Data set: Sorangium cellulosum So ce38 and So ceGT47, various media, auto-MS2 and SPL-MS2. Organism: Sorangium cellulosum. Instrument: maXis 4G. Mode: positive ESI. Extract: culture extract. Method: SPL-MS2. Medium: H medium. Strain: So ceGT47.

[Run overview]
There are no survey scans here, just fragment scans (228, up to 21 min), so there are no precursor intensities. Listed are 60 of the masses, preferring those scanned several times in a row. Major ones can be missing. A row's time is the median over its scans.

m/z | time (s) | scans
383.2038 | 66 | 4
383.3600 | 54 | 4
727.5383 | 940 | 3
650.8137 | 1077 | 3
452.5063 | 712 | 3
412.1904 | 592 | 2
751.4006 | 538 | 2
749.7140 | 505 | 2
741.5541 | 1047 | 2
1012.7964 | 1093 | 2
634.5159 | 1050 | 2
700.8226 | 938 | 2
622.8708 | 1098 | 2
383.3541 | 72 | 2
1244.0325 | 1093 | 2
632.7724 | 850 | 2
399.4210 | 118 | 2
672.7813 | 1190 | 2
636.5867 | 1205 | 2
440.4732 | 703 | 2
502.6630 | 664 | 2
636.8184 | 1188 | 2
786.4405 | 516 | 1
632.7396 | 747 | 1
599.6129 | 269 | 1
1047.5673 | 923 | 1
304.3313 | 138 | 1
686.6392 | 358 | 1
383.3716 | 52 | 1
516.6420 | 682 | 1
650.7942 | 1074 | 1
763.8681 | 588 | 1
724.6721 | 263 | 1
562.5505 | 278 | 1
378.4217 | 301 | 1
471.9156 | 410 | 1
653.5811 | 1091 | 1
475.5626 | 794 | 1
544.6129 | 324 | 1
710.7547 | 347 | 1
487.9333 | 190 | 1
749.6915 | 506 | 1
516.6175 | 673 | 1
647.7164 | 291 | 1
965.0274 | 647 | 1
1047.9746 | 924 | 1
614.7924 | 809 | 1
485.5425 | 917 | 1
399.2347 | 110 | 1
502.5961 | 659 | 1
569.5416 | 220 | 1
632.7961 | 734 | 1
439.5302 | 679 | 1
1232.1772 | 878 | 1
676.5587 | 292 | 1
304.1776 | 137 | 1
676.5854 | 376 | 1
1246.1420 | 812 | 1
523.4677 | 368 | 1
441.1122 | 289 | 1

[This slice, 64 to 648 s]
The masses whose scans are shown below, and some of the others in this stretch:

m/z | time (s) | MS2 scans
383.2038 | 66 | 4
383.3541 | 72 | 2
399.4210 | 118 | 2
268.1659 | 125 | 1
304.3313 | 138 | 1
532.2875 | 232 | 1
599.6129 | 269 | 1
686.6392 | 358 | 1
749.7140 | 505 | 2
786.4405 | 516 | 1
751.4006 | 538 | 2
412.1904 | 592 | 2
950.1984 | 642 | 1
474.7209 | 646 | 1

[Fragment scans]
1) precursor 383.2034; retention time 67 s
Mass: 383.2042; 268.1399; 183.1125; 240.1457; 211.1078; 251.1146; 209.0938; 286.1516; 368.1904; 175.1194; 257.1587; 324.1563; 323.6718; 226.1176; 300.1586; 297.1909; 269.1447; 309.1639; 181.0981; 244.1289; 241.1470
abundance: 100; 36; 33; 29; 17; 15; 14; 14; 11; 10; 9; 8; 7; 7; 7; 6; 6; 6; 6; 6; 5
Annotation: Ion formula probably C16H27N6O5+.
Fragment ions:
- 175.1194 = C6H15N4O2+
- 181.0981 = C9H13N2O2+
- 183.1125 = C9H15N2O2+
- 209.0938 = C13H11N3+•
- 211.1078 = C10H15N2O3+
- 226.1176 = C10H16N3O3+
- 240.1457 = C10H18N5O2+
- 244.1289 = C10H18N3O4+
- 251.1146 = C11H15N4O3+
- 257.1587 = C11H21N4O3+
- 268.1399 = C11H18N5O3+
- 286.1516 = C11H20N5O4+ (loss of C5H7NO)
- 297.1909 = C14H25N4O3+ (loss of C2H2N2O2)
- 324.1563 = C15H22N3O5+ (loss of CH5N3)
- 383.2042 = C16H27N6O5+ (precursor)

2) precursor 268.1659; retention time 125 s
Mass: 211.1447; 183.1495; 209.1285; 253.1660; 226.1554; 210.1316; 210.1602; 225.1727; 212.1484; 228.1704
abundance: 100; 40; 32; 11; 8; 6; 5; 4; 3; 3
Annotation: Ion formula probably C13H22N3O3+. This scan alone may not settle the call.
Fragment ions:
- 183.1495 = C10H19N2O+ (loss of C3H3NO2)
- 209.1285 = C11H17N2O2+ (loss of C2H5NO)
- 210.1602 = C11H20N3O+ (loss of C2H2O2)
- 211.1447 = C11H19N2O2+ (loss of C2H3NO)
- 226.1554 = C11H20N3O2+ (loss of C2H2O)

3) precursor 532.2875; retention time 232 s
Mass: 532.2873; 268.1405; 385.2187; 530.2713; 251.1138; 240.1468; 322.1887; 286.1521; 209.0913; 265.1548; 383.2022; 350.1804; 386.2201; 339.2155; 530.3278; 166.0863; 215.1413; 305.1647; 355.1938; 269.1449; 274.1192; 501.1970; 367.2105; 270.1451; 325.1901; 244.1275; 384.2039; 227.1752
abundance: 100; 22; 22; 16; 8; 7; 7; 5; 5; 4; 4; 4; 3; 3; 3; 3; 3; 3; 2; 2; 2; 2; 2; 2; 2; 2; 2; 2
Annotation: Ion formula probably C25H38N7O6+.
Fragment ions:
- 166.0863 = C9H12NO2+
- 209.0913 = C10H13N2O3+
- 215.1413 = C13H17N3+•
- 227.1752 = C12H23N2O2+
- 251.1138 = C11H15N4O3+
- 265.1548 = C14H21N2O3+
- 268.1405 = C11H18N5O3+
- 274.1192 = C14H16N3O3+
- 286.1521 = C11H20N5O4+
- 305.1647 = C20H21N2O+
- 325.1901 = C20H25N2O2+
- 355.1938 = C23H23N4+
- 383.2022 = C16H27N6O5+
- 385.2187 = C16H29N6O5+
- 532.2873 = C25H38N7O6+ (precursor)

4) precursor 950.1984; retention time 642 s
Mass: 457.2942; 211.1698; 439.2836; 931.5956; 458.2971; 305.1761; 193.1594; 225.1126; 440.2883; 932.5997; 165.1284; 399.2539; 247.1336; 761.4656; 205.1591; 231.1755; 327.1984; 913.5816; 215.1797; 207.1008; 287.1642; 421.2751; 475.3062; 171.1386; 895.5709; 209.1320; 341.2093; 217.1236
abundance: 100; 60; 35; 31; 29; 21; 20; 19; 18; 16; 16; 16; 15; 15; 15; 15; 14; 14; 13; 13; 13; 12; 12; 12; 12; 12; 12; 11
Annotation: By mass alone: 171.1386 C10H19O2+, 165.1284 C11H17O+.

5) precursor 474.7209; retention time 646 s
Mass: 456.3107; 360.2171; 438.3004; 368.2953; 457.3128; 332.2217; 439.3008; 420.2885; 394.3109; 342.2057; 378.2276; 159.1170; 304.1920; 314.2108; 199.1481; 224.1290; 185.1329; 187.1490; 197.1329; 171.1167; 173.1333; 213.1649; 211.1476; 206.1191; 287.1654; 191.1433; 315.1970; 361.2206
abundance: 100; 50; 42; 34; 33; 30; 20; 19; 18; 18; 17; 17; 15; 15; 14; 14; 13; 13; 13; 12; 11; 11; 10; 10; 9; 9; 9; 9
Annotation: By mass alone: 173.1333 C13H17+, 171.1167 C13H15+, 159.1170 C12H15+.

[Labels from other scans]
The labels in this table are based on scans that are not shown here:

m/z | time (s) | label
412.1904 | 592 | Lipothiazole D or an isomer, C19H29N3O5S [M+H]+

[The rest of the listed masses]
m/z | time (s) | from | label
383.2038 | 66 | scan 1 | tentatively C16H27N6O5+
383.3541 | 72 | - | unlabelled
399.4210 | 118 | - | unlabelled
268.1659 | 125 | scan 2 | tentatively C13H22N3O3+
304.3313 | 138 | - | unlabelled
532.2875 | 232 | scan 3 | tentatively C25H38N7O6+
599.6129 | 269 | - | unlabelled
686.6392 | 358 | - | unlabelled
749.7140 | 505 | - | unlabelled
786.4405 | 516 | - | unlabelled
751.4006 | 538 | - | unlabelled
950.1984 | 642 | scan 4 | unlabelled
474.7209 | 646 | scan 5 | unlabelled